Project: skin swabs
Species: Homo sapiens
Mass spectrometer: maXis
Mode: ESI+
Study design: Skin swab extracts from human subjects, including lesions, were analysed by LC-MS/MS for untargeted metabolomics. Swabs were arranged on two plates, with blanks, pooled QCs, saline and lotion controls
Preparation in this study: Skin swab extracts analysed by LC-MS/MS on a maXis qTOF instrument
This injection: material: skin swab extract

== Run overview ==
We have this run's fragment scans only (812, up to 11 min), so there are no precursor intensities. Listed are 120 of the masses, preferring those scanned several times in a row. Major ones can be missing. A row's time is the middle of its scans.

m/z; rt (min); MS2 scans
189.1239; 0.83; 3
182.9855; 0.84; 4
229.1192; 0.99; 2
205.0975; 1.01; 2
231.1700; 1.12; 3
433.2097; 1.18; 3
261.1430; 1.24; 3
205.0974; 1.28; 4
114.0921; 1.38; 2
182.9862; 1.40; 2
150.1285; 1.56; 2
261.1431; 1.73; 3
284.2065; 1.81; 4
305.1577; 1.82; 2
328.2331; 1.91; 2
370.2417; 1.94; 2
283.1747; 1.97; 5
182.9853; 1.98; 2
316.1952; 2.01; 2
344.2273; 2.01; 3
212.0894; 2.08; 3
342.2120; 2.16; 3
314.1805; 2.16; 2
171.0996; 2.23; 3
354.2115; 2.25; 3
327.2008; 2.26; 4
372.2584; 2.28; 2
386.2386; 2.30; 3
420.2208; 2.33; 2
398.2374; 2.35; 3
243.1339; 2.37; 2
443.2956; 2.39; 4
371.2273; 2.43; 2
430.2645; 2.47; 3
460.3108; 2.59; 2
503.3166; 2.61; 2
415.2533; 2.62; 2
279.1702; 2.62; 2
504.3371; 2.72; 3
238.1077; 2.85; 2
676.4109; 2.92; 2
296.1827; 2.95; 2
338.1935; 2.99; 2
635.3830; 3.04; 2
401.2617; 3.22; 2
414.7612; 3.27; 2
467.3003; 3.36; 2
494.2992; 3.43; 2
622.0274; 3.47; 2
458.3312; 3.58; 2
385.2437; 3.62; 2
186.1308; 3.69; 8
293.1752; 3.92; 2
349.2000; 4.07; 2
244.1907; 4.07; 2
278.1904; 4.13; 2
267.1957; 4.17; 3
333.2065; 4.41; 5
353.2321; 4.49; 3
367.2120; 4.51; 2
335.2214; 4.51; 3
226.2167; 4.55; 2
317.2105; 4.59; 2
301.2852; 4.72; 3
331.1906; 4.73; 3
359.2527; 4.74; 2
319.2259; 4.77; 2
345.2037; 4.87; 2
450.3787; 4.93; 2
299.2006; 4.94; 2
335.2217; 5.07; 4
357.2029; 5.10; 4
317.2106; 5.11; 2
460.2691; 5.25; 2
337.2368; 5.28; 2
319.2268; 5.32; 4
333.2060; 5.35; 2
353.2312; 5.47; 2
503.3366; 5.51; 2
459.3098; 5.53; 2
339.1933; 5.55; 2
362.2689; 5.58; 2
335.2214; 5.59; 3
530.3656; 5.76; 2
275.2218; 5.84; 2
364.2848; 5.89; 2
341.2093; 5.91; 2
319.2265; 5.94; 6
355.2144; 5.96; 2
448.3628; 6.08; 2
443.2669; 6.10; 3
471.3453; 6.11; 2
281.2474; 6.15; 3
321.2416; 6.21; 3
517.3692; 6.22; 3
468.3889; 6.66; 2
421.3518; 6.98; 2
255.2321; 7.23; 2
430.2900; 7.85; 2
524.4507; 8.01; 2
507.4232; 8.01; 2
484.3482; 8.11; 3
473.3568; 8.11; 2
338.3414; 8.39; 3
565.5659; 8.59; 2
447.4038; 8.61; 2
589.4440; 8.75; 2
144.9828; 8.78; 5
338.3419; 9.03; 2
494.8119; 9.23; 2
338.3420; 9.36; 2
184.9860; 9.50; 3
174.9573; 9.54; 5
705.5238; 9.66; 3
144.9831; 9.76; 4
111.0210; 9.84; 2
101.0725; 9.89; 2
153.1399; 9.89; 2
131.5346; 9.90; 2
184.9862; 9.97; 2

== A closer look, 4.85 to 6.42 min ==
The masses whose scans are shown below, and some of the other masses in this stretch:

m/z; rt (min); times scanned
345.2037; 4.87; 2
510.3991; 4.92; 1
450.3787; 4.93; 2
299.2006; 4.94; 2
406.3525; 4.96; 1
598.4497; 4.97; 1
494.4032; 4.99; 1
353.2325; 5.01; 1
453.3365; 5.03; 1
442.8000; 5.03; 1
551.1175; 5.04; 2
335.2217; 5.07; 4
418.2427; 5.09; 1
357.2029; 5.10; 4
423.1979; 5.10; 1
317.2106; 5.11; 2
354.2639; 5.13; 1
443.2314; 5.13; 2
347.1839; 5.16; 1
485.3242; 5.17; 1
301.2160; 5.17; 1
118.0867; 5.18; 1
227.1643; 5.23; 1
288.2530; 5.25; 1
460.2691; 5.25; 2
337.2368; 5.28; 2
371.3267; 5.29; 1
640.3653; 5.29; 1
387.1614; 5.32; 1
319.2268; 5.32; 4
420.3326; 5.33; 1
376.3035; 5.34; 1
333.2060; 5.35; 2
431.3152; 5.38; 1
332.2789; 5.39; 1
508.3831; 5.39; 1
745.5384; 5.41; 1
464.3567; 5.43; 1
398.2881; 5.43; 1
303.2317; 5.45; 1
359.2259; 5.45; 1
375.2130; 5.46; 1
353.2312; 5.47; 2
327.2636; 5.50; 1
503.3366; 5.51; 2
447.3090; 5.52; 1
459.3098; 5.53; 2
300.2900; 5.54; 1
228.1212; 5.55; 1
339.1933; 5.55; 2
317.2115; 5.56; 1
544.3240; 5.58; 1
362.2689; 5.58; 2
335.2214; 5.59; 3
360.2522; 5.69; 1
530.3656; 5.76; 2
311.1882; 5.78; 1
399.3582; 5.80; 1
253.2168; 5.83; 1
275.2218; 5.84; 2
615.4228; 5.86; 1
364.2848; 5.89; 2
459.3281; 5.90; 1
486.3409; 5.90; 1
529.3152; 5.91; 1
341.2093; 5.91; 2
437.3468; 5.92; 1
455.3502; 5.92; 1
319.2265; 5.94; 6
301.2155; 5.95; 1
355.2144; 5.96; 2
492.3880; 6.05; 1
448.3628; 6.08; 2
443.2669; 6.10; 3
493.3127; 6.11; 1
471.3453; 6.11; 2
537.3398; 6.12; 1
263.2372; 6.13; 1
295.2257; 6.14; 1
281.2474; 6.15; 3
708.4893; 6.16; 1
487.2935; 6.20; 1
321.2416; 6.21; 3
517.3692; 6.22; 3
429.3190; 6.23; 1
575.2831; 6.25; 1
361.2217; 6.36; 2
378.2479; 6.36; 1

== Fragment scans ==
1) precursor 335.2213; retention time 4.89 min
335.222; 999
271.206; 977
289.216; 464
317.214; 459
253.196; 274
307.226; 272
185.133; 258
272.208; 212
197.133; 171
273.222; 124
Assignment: Ion C20H31O4+, likely [M+H]+ of C20H30O4; structure open. Estimated probability 0.75.
Peaks:
- m/z 185.133 C14H17+
- m/z 253.196 C19H25+
- m/z 271.206 C19H27O+ (CH2O2 + H2O lost)
- m/z 273.222 C19H29O+ (CH2O3 lost)
- m/z 289.216 C19H29O2+ (CH2O2 lost)
- m/z 307.226 C19H31O3+ (CO lost)
- m/z 317.214 C20H29O3+ (H2O lost)
- m/z 335.222 C20H31O4+ (precursor)
Candidates for C20H30O4 [M+H]+, with the chance of each:
- CC(C)C12CCC3(CCC4C(C)(C(=O)O)CCCC4(C)C3=O)C1O2: 0.06
- CC(C)C(=O)CCC1C(C=O)=CCC2C(C)(C(=O)O)CCCC12C: 0.04
- not listed: 0.90

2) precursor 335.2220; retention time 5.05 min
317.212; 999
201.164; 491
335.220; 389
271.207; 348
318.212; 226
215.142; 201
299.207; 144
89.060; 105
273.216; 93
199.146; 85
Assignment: The ion is C20H31O4+. Estimated probability 0.99.
Peaks:
- m/z 199.146 C15H19+
- m/z 201.164 C15H21+
- m/z 215.142 C15H19O+
- m/z 271.207 C19H27O+ (CH2O2 + H2O lost)
- m/z 317.212 C20H29O3+ (H2O lost)
- m/z 335.220 C20H31O4+ (precursor)

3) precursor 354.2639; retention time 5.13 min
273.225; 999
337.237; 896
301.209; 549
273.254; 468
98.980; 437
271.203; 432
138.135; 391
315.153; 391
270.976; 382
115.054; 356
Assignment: Tentative composition C20H36NO4+. Some main peaks are unassigned, so the spectrum may be mixed.

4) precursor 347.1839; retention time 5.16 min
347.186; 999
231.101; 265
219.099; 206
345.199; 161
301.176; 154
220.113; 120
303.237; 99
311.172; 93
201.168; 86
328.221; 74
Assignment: Tentative composition C20H27O5+.

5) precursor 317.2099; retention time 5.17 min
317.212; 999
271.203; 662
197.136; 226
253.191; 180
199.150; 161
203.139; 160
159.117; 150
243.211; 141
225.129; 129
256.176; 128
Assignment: This mass peaks at the same time as that of scan 1, and the two masses fit one molecule, C20H30O4, as [M+H]+ there and [M+H-H2O]+ here. So this ion is probably C20H29O3+.

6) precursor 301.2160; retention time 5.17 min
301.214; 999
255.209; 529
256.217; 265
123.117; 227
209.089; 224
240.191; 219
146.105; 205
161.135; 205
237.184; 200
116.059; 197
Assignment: Tentative composition C20H29O2+.

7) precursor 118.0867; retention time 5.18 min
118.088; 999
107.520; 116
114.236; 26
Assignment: Tentative composition C5H12NO2+. This scan alone may not settle the call.

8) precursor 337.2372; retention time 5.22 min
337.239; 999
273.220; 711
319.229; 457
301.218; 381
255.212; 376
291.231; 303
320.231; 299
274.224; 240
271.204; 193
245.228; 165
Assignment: Ion C20H33O4+, likely [M+H]+ of C20H32O4; structure open. Estimated probability 0.76.
Peaks:
- m/z 245.228 C18H29+ (C2H4O4 lost)
- m/z 255.212 C19H27+
- m/z 271.204 C19H27O+
- m/z 273.220 C19H29O+ (CH2O2 + H2O lost)
- m/z 291.231 C19H31O2+ (CH2O2 lost)
- m/z 301.218 C20H29O2+ (2 H2O lost)
- m/z 319.229 C20H31O3+ (H2O lost)
- m/z 337.239 C20H33O4+ (precursor)

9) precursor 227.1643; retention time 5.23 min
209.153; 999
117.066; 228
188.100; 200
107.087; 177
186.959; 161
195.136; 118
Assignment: Tentative composition C13H23O3+. Estimated probability 0.74.
Peaks:
- m/z 195.136 C12H19O2+ (CH4O lost)
- m/z 209.153 C13H21O2+ (H2O lost)
Candidates for C13H22O3 [M+H]+, with the chance of each:
- CC1(C)C2CCC1(C)C(O)(CCC(=O)O)C2: 0.14
- CC12CCC(O)C(C)(C)C13CCC(C2)OO3: 0.04
- 3,3-dimethyl-1,5-dioxaspiro[5.7]tridecan-10-one, CC1(C)COC2(CCCC(=O)CCC2)OC1: 0.03
- not listed: 0.79

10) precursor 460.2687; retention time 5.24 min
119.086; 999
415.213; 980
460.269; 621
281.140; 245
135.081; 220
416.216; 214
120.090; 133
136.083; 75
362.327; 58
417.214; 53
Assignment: Tentative composition C26H38NO6+. Estimated probability 0.59.
Peaks:
- m/z 119.086 C9H11+
- m/z 135.081 C9H11O+
- m/z 415.213 C24H31O6+ (C2H7N lost)
- m/z 460.269 C26H38NO6+ (precursor)

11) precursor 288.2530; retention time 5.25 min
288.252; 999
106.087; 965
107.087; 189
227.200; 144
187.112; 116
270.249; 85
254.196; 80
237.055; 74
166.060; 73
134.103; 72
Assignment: Likely Lauryl diethanolamide, CCCCCCCCCCCC(=O)N(CCO)CCO or a close isomer (C16H33NO3, [M+H]+). Estimated probability 0.88. Class: Fatty Acyls.
Peaks:
- m/z 106.087 C4H12NO2+
- m/z 107.087 C8H11+
- m/z 227.200 C14H27O2+ (C2H7NO lost)
- m/z 288.252 C16H34NO3+ (precursor)
Candidates for C16H33NO3 [M+H]+, with the chance of each:
- Lauryl diethanolamide, CCCCCCCCCCCC(=O)N(CCO)CCO: 0.39
- not listed: 0.61

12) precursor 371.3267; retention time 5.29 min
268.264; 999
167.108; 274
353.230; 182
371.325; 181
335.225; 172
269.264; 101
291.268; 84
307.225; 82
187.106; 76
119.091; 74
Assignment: The ion is C21H43N2O3+. This scan alone may not settle the call. Estimated probability 0.96.
Peaks:
- m/z 167.108 C10H15O2+
- m/z 187.106 C8H15N2O3+
- m/z 268.264 C17H34NO+
- m/z 291.268 C20H35O+
- m/z 371.325 C21H43N2O3+ (precursor)

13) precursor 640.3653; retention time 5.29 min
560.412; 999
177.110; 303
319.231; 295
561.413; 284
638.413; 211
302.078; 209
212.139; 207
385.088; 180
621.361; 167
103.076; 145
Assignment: Neutral losses: SO3 to 560.412. No confident formula. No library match.

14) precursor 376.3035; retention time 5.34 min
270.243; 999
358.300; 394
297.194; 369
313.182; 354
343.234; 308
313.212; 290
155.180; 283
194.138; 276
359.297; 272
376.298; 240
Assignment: Tentative composition C20H42NO5+. This scan alone may not settle the call. Some main peaks are unassigned, so the spectrum may be mixed.

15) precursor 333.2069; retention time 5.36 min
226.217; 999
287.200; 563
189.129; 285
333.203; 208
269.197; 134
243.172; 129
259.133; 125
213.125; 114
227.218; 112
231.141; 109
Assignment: The ion is C20H29O4+. This scan alone may not settle the call.

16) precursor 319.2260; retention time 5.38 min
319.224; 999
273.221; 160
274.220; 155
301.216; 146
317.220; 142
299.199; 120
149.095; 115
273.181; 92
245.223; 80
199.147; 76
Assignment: The ion is C20H31O3+.

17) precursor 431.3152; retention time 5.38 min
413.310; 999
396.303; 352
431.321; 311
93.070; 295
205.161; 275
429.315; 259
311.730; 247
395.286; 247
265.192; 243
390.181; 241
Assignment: Tentative composition C27H43O4+. Some main peaks are unassigned, so the spectrum may be mixed.

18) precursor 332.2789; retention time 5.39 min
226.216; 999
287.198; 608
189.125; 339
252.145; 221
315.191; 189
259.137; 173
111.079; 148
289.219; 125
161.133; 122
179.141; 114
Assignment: The ion is C18H38NO4+. This scan alone may not settle the call. Some main peaks are unassigned, so the spectrum may be mixed.

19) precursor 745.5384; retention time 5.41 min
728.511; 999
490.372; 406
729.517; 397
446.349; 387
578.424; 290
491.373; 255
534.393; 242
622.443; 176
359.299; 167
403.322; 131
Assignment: Neutral losses: NH3 to 728.511. Formula candidates: C42H73N4O7+ 0.13; C43H73N2O8+ 0.13. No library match.

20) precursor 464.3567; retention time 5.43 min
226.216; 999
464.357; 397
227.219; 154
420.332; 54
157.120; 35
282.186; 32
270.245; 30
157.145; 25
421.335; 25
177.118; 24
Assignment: Likely CCCCCCCCCCCC(=O)NCCOCCOCCOCCOCCOCCO or a close isomer (C24H49NO7, [M+H]+). Estimated probability 0.76.
Peaks:
- m/z 226.216 C14H28NO+
- m/z 420.332 C22H46NO6+ (C2H4O lost)
- m/z 464.357 C24H50NO7+ (precursor)

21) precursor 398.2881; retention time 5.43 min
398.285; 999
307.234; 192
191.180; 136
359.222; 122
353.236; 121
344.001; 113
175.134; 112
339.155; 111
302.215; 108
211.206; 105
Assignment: The ion is C20H41NNaO5+. This ion alone may not settle the call.

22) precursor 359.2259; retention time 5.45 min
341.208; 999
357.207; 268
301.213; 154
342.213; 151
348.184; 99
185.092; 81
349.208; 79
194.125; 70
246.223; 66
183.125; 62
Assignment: Tentative composition C22H31O4+. This scan alone may not settle the call. Estimated probability 0.80.
Peaks:
- m/z 301.213 C20H29O2+ (C2H2O2 lost)
- m/z 341.208 C22H29O3+ (H2O lost)
Candidates for C22H30O4 [M+H]+, with the chance of each:
- Canrenoic acid, CC12CCC(=O)C=C1C=CC1C2CCC2(C)C1CCC2(O)CCC(=O)O: 0.08
- delta(9)-Tetrahydrocannabinolic acid, CCCCCc1cc2c(c(O)c1C(=O)O)C1C=C(C)CCC1C(C)(C)O2: 0.08
- Cannabidiolic acid, C=C(C)C1CCC(C)=CC1c1c(O)cc(CCCCC)c(C(=O)O)c1O: 0.03
- not listed: 0.81

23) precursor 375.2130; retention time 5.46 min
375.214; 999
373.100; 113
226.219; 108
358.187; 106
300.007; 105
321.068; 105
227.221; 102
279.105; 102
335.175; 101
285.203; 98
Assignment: The ion is C20H32NaO5+. This ion alone may not settle the call.

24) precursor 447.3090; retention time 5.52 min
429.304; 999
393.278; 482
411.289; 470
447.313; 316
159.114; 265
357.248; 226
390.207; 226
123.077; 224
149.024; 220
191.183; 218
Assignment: Tentative composition C27H43O5+.

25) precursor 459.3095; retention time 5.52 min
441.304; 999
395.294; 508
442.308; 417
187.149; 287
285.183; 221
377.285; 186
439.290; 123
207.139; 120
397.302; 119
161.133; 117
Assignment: Tentative composition C28H43O5+. Estimated probability 0.87.
Peaks:
- m/z 161.133 C12H17+
- m/z 187.149 C14H19+
- m/z 207.139 C13H19O2+
- m/z 285.183 C19H25O2+
- m/z 377.285 C27H37O+
- m/z 395.294 C27H39O2+ (CH2O2 + H2O lost)
- m/z 441.304 C28H41O4+ (H2O lost)

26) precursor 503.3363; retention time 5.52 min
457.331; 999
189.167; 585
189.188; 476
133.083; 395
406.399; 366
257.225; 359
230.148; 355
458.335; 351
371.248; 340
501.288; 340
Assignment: The ion is C30H47O6+. This scan alone may not settle the call. Some main peaks are unassigned, so the spectrum may be mixed.

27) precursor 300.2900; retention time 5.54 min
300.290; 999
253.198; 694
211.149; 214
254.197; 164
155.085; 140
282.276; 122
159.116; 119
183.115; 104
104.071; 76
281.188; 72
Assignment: Tentative composition C18H38NO2+.

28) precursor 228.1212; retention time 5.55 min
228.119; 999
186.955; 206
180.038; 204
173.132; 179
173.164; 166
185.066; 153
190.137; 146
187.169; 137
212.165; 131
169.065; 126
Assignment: The ion is C9H19NNaO4+. This ion alone may not settle the call.

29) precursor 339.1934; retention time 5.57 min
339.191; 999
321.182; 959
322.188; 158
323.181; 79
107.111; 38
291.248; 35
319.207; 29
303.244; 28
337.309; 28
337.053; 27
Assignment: Ion C20H28NaO3+, likely [M+Na]+ of C20H28O3; structure open. This scan alone may not settle the call. Estimated probability 0.82.
Peaks:
- m/z 321.182 C20H26NaO2+ (H2O lost)
- m/z 339.191 C20H28NaO3+ (precursor)
Candidates for C20H28O3 [M+Na]+, with the chance of each:
- CC(C)(O)c1ccc2c(c1)CCC1C(C)(C(=O)O)CCCC21C: 0.16
- CC(C)c1ccc2c(c1)C(O)CC1C(C)(C(=O)O)CCCC21C: 0.08
- not listed: 0.76

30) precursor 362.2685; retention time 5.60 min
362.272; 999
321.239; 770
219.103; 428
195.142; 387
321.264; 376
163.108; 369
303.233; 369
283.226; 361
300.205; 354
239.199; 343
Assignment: Tentative composition C22H36NO3+. Some main peaks are unassigned, so the spectrum may be mixed.

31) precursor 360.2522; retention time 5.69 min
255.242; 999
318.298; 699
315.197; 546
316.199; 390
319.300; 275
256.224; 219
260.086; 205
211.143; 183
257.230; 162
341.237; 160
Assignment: The ion is C22H34NO3+. This ion alone may not settle the call. Some main peaks are unassigned, so the spectrum may be mixed.

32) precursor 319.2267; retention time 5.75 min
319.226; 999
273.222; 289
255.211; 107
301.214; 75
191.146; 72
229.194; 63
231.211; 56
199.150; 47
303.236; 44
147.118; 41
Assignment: The ion is C20H31O3+. Estimated probability 1.00.
Peaks:
- m/z 147.118 C11H15+
- m/z 199.150 C15H19+
- m/z 229.194 C17H25+ (C3H6O3 lost)
- m/z 231.211 C17H27+ (C3H4O3 lost)
- m/z 255.211 C19H27+ (CH2O2 + H2O lost)
- m/z 273.222 C19H29O+ (CH2O2 lost)
- m/z 301.214 C20H29O2+ (H2O lost)
- m/z 319.226 C20H31O3+ (precursor)

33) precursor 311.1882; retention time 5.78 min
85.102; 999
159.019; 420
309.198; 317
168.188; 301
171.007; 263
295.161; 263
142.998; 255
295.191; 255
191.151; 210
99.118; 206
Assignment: Likely C12-ae1s (tentative), CCCCCCCCCCCCOCCOS(=O)(=O)O or a close isomer (C14H30O5S, [M+H]+).

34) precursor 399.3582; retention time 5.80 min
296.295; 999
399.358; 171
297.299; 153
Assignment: Likely pendecamaine, CCCCCCCCCCCCCCCC(=O)NCCC[N+](C)(C)CC(=O)[O-] or a close isomer (C23H46N2O3, [M+H]+). Estimated probability 0.80. Class: Carboxylic acids and derivatives.
Peaks:
- m/z 296.295 C19H38NO+
- m/z 399.358 C23H47N2O3+ (precursor)

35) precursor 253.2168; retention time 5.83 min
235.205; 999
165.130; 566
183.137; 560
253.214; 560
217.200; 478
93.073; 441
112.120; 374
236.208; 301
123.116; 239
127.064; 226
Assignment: Ion C16H29O2+, likely [M+H]+ of C16H28O2; structure open. Some main peaks are unassigned, so the spectrum may be mixed.

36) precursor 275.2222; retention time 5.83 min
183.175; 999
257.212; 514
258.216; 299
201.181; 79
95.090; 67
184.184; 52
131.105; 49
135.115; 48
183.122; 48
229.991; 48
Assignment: Probably MG 12:0, C15H30O4, as [M+H]+. Estimated probability 0.89.
Peaks:
- m/z 131.105 C7H15O2+
- m/z 135.115 C10H15+
- m/z 183.175 C12H23O+ (C3H8O3 lost)
- m/z 257.212 C15H29O3+ (H2O lost)

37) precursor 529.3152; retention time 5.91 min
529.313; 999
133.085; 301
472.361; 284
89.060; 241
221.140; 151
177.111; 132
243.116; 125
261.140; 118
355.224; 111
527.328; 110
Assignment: Low-mass fragments fit 89.060 C4H9O2+. Commonly read as 89.060 (polyethylene glycol unit), though other structures fit. No confident formula. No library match.

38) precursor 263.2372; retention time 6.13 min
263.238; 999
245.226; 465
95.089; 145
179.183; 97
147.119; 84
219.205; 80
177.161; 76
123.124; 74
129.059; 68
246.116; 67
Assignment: Ion C18H31O+, likely [M+H]+ of C18H30O; structure open.

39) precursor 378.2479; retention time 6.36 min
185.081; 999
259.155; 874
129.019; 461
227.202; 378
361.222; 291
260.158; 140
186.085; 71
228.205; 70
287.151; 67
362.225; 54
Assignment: Likely Tributyl citrate, CCCCOC(=O)CC(O)(CC(=O)OCCCC)C(=O)OCCCC (C18H32O7, [M+NH4]+). Estimated probability 0.71. Class: Carboxylic acids and derivatives.
Peaks:
- m/z 129.019 C5H5O4+
- m/z 185.081 C9H13O4+
- m/z 227.202 C14H27O2+
- m/z 259.155 C13H23O5+
- m/z 361.222 C18H33O7+ (NH3 lost)
Candidates for C18H32O7 [M+NH4]+, with the chance of each:
- Tributyl citrate, CCCCOC(=O)CC(O)(CC(=O)OCCCC)C(=O)OCCCC: 0.71
- dibutyl 2-(1-butylperoxyethenyl)-2-hydroxybutanedioate, C=C(OOCCCC)C(O)(CC(=O)OCCCC)C(=O)OCCCC: 0.08
- tris(2-methylpropyl) 2-hydroxypropane-1,2,3-tricarboxylate, CC(C)COC(=O)CC(O)(CC(=O)OCC(C)C)C(=O)OCC(C)C: 0.07
- CCCCOC(=O)CC(O)(CC(=O)OCC(C)C)C(=O)OCCCC: 0.04
- tributyl 1-hydroxypropane-1,2,3-tricarboxylate, CCCCOC(=O)CC(C(=O)OCCCC)C(O)C(=O)OCCCC: 0.03
- not listed: 0.07

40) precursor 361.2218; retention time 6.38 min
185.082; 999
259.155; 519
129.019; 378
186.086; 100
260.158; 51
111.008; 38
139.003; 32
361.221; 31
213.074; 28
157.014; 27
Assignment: Comes out with scan 39, and together they fit one molecule, C18H32O7, as [M+NH4]+ there and [M+H]+ here. Putatively Tributyl citrate (C18H32O7, [M+H]+): CCCCOC(=O)CC(O)(CC(=O)OCCCC)C(=O)OCCCC.
Peaks:
- m/z 111.008 C5H3O3+
- m/z 129.019 C5H5O4+
- m/z 157.014 C6H5O5+
- m/z 185.082 C9H13O4+
- m/z 259.155 C13H23O5+
- m/z 361.221 C18H33O7+ (precursor)

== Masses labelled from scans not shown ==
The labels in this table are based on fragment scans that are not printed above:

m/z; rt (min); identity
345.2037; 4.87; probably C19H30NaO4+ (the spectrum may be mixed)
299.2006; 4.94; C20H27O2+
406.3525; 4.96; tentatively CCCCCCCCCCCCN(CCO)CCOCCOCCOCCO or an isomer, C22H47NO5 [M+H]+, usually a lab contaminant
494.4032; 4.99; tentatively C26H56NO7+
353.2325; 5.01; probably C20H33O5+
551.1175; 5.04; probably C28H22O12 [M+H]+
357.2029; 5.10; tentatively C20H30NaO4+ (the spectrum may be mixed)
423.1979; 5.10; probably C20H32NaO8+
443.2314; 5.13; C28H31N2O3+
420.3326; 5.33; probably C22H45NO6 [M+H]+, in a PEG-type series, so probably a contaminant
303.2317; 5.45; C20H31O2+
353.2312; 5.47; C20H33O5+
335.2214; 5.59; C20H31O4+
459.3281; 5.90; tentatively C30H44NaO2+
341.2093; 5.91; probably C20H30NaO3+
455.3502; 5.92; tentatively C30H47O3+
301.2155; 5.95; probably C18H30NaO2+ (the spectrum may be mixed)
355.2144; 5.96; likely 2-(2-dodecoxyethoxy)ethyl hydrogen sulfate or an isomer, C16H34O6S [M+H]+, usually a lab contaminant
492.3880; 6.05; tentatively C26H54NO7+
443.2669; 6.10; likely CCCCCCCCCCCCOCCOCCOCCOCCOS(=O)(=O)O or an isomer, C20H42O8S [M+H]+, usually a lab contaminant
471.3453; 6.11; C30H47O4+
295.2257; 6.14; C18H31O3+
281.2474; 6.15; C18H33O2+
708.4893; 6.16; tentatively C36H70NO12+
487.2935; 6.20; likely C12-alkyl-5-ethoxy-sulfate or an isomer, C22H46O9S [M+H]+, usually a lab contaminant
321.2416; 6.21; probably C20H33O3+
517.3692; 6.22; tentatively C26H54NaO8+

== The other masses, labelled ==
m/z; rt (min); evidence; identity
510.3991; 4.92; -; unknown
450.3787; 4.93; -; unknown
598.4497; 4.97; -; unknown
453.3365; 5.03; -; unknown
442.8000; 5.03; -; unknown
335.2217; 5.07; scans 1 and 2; probably C20H30O4 [M+H]+
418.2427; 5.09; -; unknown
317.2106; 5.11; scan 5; probably C20H28O3 [M+H]+
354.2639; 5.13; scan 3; tentatively C20H36NO4+ (the spectrum may be mixed)
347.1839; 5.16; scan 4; tentatively C20H27O5+
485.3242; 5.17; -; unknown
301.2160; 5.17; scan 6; tentatively C20H29O2+
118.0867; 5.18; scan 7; tentatively C5H12NO2+
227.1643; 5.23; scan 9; tentatively C13H23O3+
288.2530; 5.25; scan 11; likely Lauryl diethanolamide or an isomer, C16H33NO3 [M+H]+, usually a lab contaminant
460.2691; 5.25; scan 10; tentatively C26H38NO6+
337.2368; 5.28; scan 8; probably C20H32O4 [M+H]+
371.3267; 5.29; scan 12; probably C21H43N2O3+
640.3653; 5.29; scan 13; unknown
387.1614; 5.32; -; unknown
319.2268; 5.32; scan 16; probably C20H31O3+
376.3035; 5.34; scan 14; tentatively C20H42NO5+ (the spectrum may be mixed), in a PEG-type series, so probably a contaminant
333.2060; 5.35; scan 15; probably C20H29O4+
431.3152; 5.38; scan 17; tentatively C27H43O4+ (the spectrum may be mixed)
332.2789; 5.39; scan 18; probably C18H38NO4+ (the spectrum may be mixed), in a PEG-type series, so probably a contaminant
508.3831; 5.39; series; likely a PEG-type polymer or detergent, one of a series 44.026 Da apart in neutral mass
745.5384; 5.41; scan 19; unknown
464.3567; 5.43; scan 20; likely CCCCCCCCCCCC(=O)NCCOCCOCCOCCOCCOCCO or an isomer, C24H49NO7 [M+H]+, usually a lab contaminant
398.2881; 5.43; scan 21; probably C20H41NNaO5+
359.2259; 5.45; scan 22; tentatively C22H31O4+
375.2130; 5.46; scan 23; probably C20H32NaO5+
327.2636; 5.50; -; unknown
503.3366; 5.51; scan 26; probably C30H47O6+ (the spectrum may be mixed)
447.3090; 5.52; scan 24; tentatively C27H43O5+
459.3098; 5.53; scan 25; tentatively C28H43O5+
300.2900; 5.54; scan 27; tentatively C18H38NO2+
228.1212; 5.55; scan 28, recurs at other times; probably C9H19NNaO4+ (perhaps background, or a peak's tail)
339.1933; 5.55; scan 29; probably C20H28O3 [M+Na]+
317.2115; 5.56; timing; probably [M+H]+ of the molecule that gives 339.1933 (C20H28O3)
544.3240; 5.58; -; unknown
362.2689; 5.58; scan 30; tentatively C22H36NO3+ (the spectrum may be mixed)
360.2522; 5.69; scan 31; probably C22H34NO3+ (the spectrum may be mixed)
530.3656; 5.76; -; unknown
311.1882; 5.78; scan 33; likely C12-ae1s (tentative) or an isomer, C14H30O5S [M+H]+, usually a lab contaminant
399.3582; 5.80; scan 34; likely pendecamaine or an isomer, C23H46N2O3 [M+H]+, usually a lab contaminant
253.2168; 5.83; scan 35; probably C16H28O2 [M+H]+ (the spectrum may be mixed)
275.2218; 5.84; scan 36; likely MG 12:0, C15H30O4 [M+H]+
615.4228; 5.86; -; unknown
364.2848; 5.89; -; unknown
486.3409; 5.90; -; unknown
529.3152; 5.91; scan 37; unknown
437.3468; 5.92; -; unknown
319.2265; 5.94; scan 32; C20H31O3+
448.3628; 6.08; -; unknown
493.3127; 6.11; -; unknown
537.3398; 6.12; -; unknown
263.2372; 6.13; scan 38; probably C18H30O [M+H]+
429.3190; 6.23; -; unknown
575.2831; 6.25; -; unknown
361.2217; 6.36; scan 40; putatively Tributyl citrate, C18H32O7 [M+H]+, usually a lab contaminant
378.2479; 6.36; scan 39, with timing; probably [M+NH4]+ of the molecule that gives 361.2217 (putatively Tributyl citrate), usually a lab contaminant

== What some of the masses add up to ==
- At 5.55 min, 2 masses probably come from one molecule, C20H28O3: 339.1933 [M+Na]+ and 317.2115 [M+H]+.
- At 6.36 min, 2 masses probably come from one molecule, putatively Tributyl citrate (C18H32O7), usually a lab contaminant: 361.2217 [M+H]+ and 378.2479 [M+NH4]+.